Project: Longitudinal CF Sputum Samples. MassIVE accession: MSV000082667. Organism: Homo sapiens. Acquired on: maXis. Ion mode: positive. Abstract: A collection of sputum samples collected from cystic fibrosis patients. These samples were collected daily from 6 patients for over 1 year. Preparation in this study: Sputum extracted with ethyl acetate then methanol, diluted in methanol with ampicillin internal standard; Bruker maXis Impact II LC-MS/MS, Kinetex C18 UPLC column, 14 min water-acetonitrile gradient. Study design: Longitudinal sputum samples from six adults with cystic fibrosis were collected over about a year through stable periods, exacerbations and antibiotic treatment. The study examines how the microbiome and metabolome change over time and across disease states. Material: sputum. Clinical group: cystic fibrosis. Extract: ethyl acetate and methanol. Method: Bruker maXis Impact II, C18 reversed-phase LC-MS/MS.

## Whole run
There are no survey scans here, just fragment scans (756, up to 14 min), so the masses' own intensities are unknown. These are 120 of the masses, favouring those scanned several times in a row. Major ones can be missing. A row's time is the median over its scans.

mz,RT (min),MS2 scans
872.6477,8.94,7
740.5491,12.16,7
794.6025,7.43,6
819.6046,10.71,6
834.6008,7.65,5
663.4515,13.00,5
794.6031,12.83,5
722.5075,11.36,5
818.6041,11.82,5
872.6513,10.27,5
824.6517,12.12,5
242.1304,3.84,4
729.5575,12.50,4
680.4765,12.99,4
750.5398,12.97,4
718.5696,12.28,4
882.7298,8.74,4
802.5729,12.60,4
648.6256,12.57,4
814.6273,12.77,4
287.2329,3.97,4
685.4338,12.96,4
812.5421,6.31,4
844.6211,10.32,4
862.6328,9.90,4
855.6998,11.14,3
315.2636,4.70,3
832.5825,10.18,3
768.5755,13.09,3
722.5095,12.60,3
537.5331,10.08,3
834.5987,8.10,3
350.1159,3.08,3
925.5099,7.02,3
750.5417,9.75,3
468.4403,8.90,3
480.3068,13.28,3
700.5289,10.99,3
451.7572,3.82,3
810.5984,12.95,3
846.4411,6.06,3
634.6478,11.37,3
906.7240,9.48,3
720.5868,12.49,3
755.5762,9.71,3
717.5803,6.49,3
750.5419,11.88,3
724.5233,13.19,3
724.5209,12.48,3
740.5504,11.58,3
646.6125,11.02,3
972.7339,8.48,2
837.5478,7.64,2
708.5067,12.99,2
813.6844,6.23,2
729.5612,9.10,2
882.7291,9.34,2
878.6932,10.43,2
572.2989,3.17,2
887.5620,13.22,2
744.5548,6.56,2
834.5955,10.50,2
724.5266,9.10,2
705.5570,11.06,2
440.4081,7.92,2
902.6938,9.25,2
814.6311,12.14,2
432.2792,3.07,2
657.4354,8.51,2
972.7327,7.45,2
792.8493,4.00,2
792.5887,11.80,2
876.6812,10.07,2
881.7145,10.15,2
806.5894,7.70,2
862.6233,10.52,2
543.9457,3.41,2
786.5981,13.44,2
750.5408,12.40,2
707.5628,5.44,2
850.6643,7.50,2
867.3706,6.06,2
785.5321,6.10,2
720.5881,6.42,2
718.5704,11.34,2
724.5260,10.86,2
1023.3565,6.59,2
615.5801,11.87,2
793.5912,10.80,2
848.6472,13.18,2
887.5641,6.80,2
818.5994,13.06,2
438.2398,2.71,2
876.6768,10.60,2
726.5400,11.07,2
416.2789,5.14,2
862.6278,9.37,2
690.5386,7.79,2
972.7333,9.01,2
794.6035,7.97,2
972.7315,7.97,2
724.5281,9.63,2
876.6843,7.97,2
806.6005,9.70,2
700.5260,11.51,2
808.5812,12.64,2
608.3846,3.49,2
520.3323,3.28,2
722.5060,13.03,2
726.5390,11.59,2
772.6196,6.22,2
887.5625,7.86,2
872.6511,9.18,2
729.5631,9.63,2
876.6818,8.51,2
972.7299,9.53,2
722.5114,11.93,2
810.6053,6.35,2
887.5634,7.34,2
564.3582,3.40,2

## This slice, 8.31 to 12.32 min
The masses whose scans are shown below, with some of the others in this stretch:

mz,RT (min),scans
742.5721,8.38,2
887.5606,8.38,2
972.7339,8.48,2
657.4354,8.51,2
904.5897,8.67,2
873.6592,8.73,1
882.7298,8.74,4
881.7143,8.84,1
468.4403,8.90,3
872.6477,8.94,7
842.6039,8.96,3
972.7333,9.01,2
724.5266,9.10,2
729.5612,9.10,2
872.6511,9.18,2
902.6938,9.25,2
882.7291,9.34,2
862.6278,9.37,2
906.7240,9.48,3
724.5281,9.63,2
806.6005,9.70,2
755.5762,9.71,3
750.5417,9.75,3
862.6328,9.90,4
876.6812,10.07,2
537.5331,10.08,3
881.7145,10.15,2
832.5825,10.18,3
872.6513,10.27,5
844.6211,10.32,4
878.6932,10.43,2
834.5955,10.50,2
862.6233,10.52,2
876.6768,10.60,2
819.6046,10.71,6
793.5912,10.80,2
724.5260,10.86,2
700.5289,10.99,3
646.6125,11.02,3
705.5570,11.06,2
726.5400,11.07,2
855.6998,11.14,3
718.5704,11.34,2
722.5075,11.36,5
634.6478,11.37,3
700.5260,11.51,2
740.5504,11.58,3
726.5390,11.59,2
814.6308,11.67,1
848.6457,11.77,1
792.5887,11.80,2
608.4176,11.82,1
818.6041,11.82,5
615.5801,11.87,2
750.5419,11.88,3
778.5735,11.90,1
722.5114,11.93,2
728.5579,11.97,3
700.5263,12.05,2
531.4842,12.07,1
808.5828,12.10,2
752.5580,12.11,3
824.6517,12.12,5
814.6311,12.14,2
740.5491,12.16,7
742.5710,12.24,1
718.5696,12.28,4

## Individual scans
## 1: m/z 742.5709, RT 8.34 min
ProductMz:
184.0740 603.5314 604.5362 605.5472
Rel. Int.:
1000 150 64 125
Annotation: Ion C42H81NO7P+, likely [M+H]+ of C42H80NO7P; structure open. Class: Glycerophospholipids.
Assigned peaks: 603.5314 C39H71O4+ | 605.5472 C39H73O4+

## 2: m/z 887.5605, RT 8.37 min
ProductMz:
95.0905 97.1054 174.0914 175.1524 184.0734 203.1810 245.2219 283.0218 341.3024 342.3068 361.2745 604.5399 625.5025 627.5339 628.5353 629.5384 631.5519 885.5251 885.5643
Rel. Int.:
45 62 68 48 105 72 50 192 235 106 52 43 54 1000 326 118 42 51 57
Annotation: Ion C47H84O13P+, likely [M+H]+ of C47H83O13P; structure open. Class: Glycerophospholipids.
Assigned peaks: 341.3024 C21H41O3+ | 361.2745 C23H37O3+ | 625.5025 C37H69O7+ | 627.5339 C41H71O4+

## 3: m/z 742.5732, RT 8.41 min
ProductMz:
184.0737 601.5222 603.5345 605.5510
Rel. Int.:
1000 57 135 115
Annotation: ether phosphatidylcholine; PC O-34:3; C42H80NO7P; [M+H]+. Sum composition; the individual chains are not resolved.
Assigned peaks: 601.5222 C39H69O4+ | 603.5345 C39H71O4+ | 605.5510 C39H73O4+

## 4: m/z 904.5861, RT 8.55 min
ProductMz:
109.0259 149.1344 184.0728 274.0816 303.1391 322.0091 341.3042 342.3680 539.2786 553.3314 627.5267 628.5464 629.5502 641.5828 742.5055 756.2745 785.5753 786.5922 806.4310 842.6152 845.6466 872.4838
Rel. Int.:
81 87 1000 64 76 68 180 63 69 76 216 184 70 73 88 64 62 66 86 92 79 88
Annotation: Tentative composition C47H87NO13P+. This ion alone may not settle the call.
Assigned peaks: 274.0816 C11H17NO5P+ | 303.1391 C21H19O2+ | 322.0091 C13H9NO7P+ | 341.3042 C21H41O3+

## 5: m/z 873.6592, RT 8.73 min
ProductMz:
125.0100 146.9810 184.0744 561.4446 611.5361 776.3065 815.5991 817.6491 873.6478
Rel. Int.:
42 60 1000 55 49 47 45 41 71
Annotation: Tentative composition C52H91NO7P+. What was isolated is the M+1 isotope of that ion.

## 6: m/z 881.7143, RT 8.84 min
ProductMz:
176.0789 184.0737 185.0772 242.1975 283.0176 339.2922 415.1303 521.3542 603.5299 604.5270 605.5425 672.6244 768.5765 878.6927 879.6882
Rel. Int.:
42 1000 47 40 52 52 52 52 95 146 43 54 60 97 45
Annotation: Tentatively the lipid PC O-44:4 (C52H98NO7P, [M+H]+). What was isolated is the M+1 isotope of that ion.

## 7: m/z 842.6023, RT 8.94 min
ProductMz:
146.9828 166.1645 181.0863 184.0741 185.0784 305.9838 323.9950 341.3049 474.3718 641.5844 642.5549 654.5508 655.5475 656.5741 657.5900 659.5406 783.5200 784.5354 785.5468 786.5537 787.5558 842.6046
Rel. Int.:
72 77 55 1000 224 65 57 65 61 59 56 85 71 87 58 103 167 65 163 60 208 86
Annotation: Composition C48H86NNaO7P+; not identified further. Class: Glycerophospholipids. This ion alone may not settle the call.
Assigned peaks: 181.0863 C10H13O3+ | 341.3049 C21H41O3+ | 785.5468 C45H79NaO7P+ (C3H7N lost) | 842.6046 C48H86NNaO7P+ (precursor)

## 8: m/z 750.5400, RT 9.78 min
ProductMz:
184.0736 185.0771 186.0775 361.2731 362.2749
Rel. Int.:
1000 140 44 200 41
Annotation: Composition C41H78NNaO7P+; not identified further. Class: Glycerophospholipids. This ion alone may not settle the call.

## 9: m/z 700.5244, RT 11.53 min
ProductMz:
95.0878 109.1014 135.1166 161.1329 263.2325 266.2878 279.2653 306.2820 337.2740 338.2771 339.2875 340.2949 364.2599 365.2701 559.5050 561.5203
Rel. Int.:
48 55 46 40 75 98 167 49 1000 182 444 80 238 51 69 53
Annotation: Ion C39H75NO7P+, likely [M+H]+ of C39H74NO7P; structure open.
Assigned peaks: 109.1014 C8H13+ | 135.1166 C10H15+ | 161.1329 C12H17+ | 279.2653 C19H35O+ | 337.2740 C21H37O3+ | 339.2875 C21H39O3+ | 559.5050 C37H67O3+ | 561.5203 C37H69O3+

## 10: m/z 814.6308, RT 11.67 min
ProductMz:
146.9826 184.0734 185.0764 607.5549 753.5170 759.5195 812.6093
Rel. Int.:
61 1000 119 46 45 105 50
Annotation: Ion C46H89NO8P+, likely [M+H]+ of C46H88NO8P; structure open. Class: Glycerophospholipids.
Assigned peaks: 146.9826 C4H4O4P+

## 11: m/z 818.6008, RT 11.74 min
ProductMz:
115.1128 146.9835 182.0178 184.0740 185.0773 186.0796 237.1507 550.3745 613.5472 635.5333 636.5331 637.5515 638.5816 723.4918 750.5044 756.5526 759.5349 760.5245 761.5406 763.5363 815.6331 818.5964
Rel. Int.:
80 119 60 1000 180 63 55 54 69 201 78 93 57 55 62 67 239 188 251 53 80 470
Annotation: Ion C48H85NO7P+, likely [M+H]+ of C48H84NO7P; structure open. Class: Glycerophospholipids.
Assigned peaks: 115.1128 C7H15O+ | 146.9835 C4H4O4P+ | 759.5349 C45H76O7P+ (C3H9N lost) | 760.5245 C44H75NO7P+ (C4H10 lost) | 761.5406 C45H78O7P+ (C3H7N lost) | 818.5964 C48H85NO7P+ (precursor)

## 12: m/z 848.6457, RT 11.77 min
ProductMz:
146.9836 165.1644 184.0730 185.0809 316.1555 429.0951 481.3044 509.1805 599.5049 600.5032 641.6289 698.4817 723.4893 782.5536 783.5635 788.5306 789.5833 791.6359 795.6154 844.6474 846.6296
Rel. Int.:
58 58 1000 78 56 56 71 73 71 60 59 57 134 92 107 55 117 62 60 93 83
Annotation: Likely the lipid PC O-42:6 (C50H90NO7P, [M+H]+). This scan alone may not settle the call.
Assigned peaks: 146.9836 C4H4O4P+ | 165.1644 C12H21+ | 185.0809 C9H13O4+ | 316.1555 C18H22NO4+ | 481.3044 C27H46O5P+ | 599.5049 C39H67O4+ | 789.5833 C47H82O7P+ (C3H9N lost) | 791.6359 C48H88O6P+ (C2H3NO lost)

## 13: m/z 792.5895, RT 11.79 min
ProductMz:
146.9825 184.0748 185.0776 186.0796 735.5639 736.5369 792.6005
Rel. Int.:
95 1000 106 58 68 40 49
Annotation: Ion C46H83NO7P+, likely [M+H-H2O]+ of C46H84NO8P; structure open. Class: Glycerophospholipids.
Assigned peaks: 146.9825 C4H4O4P+ | 735.5639 C44H80O6P+ (C2H3NO lost)

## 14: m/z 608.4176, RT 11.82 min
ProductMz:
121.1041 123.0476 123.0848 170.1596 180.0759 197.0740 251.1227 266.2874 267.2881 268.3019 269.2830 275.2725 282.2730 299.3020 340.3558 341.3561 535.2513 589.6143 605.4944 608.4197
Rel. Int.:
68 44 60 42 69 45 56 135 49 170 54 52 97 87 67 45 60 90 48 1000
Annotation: Tentative composition C36H60NNaO3P+. This ion alone may not settle the call.

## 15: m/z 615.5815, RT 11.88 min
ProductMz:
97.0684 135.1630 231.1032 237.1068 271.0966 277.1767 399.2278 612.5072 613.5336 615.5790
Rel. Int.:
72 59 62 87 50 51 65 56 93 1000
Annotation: Composition C38H76N2NaO2+; not identified further. This ion alone may not settle the call.

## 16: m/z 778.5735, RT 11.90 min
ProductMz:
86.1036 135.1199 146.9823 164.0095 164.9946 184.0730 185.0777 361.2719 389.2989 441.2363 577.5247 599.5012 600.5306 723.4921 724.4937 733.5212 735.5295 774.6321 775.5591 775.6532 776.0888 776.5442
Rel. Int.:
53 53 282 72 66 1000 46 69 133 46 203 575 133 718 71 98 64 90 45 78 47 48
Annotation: Tentative composition C45H81NO7P+.
Assigned peaks: 146.9823 C4H4O4P+ | 164.0095 C4H7NO4P+ | 164.9946 C4H6O5P+ | 361.2719 C23H37O3+ | 441.2363 C23H38O6P+ | 599.5012 C39H67O4+ | 733.5212 C43H74O7P+ (C2H7N lost) | 735.5295 C43H76O7P+ (C2H5N lost)

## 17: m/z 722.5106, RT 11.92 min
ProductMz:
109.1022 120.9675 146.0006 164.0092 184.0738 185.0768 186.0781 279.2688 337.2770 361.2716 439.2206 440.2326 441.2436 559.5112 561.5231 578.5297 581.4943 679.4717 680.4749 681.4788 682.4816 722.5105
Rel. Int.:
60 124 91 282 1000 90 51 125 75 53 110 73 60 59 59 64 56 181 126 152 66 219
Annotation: Tentative composition C41H73NO7P+. Class: Glycerophospholipids.
Assigned peaks: 109.1022 C8H13+ | 120.9675 C2H2O4P+ | 146.0006 C4H5NO3P+ | 164.0092 C4H7NO4P+ | 279.2688 C19H35O+ | 361.2716 C23H37O3+ | 439.2206 C23H36O6P+ | 561.5231 C37H69O3+ | 578.5297 C40H68NO+ | 581.4943 C39H65O3+ | 679.4717 C39H68O7P+ (C2H5N lost) | 681.4788 C39H70O7P+ (C2H3N lost) | 722.5105 C41H73NO7P+ (precursor)

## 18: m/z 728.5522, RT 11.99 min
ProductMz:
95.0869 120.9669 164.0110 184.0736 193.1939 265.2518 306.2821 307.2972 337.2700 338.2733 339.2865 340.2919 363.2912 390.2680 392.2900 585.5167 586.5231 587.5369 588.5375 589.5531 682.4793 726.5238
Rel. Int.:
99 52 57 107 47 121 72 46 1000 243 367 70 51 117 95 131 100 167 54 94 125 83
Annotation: Tentative composition C41H79NO7P+. Class: Glycerophospholipids.
Assigned peaks: 120.9669 C2H2O4P+ | 164.0110 C4H7NO4P+ | 193.1939 C14H25+ | 265.2518 C18H33O+ | 307.2972 C21H39O+ | 337.2700 C21H37O3+ | 339.2865 C21H39O3+ | 392.2900 C20H43NO4P+ | 587.5369 C39H71O3+ | 589.5531 C39H73O3+

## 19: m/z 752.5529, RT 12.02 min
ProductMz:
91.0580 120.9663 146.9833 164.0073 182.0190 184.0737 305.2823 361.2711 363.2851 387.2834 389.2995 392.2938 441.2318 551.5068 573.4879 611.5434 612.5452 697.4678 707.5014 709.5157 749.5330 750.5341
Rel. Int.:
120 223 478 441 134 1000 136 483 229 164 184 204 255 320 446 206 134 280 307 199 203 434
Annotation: Composition C43H79NO7P+; not identified further. This scan alone may not settle the call.
Assigned peaks: 146.9833 C4H4O4P+ | 305.2823 C21H37O+ | 361.2711 C23H37O3+ | 363.2851 C23H39O3+ | 573.4879 C37H65O4+ | 611.5434 C41H71O3+ | 612.5452 C37H75NO3P+ | 707.5014 C41H72O7P+ (C2H7N lost) | 709.5157 C41H74O7P+ (C2H5N lost)

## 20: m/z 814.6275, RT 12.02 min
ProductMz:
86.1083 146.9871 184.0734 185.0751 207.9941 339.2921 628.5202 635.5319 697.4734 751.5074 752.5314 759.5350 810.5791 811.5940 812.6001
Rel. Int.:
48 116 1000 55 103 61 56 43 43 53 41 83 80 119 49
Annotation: Lipid: PC 38:2 (C46H88NO8P, [M+H]+). Sum composition; the individual chains are not resolved.

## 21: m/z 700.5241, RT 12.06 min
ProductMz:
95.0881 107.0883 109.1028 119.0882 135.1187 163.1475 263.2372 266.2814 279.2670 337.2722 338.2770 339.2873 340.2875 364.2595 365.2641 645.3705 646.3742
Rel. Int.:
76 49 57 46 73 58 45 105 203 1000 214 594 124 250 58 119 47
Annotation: Ion C39H75NO7P+, likely [M+H]+ of C39H74NO7P; structure open.
Assigned peaks: 163.1475 C12H19+ | 263.2372 C18H31O+ | 266.2814 C18H36N+ | 279.2670 C19H35O+ | 337.2722 C21H37O3+ | 339.2873 C21H39O3+

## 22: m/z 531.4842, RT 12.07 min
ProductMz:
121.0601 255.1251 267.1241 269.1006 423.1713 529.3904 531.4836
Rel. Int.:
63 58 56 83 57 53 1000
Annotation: Tentative composition C32H64N2NaO2+. This ion alone may not settle the call.

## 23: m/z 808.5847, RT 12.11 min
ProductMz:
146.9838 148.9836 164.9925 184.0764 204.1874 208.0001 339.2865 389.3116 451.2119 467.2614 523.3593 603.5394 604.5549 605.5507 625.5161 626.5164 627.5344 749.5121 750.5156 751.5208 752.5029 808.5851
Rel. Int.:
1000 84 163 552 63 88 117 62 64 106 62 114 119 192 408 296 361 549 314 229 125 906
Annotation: Likely the lipid PC 38:5 (C46H82NO8P, [M+H]+).
Assigned peaks: 146.9838 C4H4O4P+ | 208.0001 C5H7NO6P+ | 339.2865 C21H39O3+ | 605.5507 C39H73O4+ | 627.5344 C41H71O4+ | 749.5121 C43H74O8P+ (C3H9N lost) | 751.5208 C43H76O8P+ (C3H7N lost) | 808.5851 C46H83NO8P+ (precursor)

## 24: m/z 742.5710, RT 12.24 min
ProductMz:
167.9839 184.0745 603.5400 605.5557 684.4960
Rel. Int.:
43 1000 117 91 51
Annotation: Ion C42H81NO7P+, likely [M+H]+ of C42H80NO7P; structure open. Class: Glycerophospholipids.
Assigned peaks: 684.4960 C38H71NO7P+ (C4H10 lost)

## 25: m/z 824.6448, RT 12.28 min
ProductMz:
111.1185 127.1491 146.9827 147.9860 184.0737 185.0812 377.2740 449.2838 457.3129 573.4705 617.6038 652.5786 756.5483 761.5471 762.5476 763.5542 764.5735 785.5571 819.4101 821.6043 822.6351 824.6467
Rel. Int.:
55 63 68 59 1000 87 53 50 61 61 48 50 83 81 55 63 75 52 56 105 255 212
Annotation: Ion C48H91NO7P+, likely [M+H]+ of C48H90NO7P; structure open. This scan alone may not settle the call.
Assigned peaks: 127.1491 C9H19+ | 146.9827 C4H4O4P+ | 185.0812 C9H13O4+ | 617.6038 C45H77+ | 652.5786 C40H79NO3P+ | 824.6467 C48H91NO7P+ (precursor)

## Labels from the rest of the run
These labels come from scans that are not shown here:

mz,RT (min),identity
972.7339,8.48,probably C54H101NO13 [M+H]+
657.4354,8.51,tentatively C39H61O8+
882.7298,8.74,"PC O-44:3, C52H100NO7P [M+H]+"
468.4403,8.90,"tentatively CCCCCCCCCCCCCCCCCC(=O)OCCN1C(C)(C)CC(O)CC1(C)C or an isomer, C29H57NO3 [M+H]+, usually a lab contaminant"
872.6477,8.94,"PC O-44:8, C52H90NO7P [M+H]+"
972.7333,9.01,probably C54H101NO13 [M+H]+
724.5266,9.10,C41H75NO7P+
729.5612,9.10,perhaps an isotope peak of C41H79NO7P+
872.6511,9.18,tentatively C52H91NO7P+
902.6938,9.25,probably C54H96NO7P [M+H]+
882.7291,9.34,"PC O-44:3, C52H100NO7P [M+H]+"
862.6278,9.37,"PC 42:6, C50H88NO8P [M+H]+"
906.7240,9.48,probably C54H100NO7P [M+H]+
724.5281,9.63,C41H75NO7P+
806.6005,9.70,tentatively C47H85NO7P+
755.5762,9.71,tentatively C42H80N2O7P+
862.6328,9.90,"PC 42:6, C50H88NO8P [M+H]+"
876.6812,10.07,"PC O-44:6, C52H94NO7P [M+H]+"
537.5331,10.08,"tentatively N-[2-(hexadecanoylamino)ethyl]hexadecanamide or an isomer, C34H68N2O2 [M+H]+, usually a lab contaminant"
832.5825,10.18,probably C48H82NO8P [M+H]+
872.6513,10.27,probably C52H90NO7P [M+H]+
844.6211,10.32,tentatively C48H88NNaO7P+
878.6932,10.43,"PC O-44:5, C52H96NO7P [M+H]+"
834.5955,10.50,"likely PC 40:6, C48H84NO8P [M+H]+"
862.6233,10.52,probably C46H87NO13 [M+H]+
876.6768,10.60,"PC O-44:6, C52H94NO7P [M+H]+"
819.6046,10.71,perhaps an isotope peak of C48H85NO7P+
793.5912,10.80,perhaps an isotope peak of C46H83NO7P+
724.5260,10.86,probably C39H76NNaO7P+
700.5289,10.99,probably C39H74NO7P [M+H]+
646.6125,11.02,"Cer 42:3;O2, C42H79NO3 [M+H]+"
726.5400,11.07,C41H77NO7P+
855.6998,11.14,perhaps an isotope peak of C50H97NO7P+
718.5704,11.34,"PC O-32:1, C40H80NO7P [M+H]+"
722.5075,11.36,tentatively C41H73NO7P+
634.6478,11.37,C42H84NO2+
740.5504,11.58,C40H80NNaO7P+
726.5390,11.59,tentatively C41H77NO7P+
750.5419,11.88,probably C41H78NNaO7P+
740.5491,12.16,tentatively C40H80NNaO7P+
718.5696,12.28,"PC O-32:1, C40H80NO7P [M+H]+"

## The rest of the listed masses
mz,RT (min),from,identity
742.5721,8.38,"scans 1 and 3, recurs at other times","PC O-34:3, C42H80NO7P [M+H]+ (perhaps background, or a peak's tail)"
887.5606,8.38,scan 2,probably C47H83O13P [M+H]+
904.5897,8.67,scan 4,tentatively C47H87NO13P+
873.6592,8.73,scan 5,perhaps an isotope peak of C52H91NO7P+
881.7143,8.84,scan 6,perhaps an isotope peak of C52H99NO7P+
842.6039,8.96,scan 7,probably C48H86NNaO7P+
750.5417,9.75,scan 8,probably C41H78NNaO7P+
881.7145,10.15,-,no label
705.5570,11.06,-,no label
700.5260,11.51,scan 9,probably C39H74NO7P [M+H]+
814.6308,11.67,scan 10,probably C46H88NO8P [M+H]+
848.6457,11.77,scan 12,"likely PC O-42:6, C50H90NO7P [M+H]+"
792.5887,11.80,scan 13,probably C46H84NO8P [M+H-H2O]+
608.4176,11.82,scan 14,tentatively C36H60NNaO3P+
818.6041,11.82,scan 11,probably C48H84NO7P [M+H]+
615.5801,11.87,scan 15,probably C38H76N2NaO2+
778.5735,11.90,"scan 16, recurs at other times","tentatively C45H81NO7P+ (perhaps background, or a peak's tail)"
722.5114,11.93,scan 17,tentatively C41H73NO7P+
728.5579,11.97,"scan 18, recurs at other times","tentatively C41H79NO7P+ (perhaps background, or a peak's tail)"
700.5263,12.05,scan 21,probably C39H74NO7P [M+H]+
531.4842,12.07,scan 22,tentatively C32H64N2NaO2+
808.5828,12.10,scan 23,"likely PC 38:5, C46H82NO8P [M+H]+"
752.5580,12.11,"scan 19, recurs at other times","probably C43H79NO7P+ (perhaps background, or a peak's tail)"
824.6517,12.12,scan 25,probably C48H90NO7P [M+H]+
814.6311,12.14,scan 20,"PC 38:2, C46H88NO8P [M+H]+"
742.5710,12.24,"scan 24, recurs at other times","probably C42H80NO7P [M+H]+ (perhaps background, or a peak's tail)"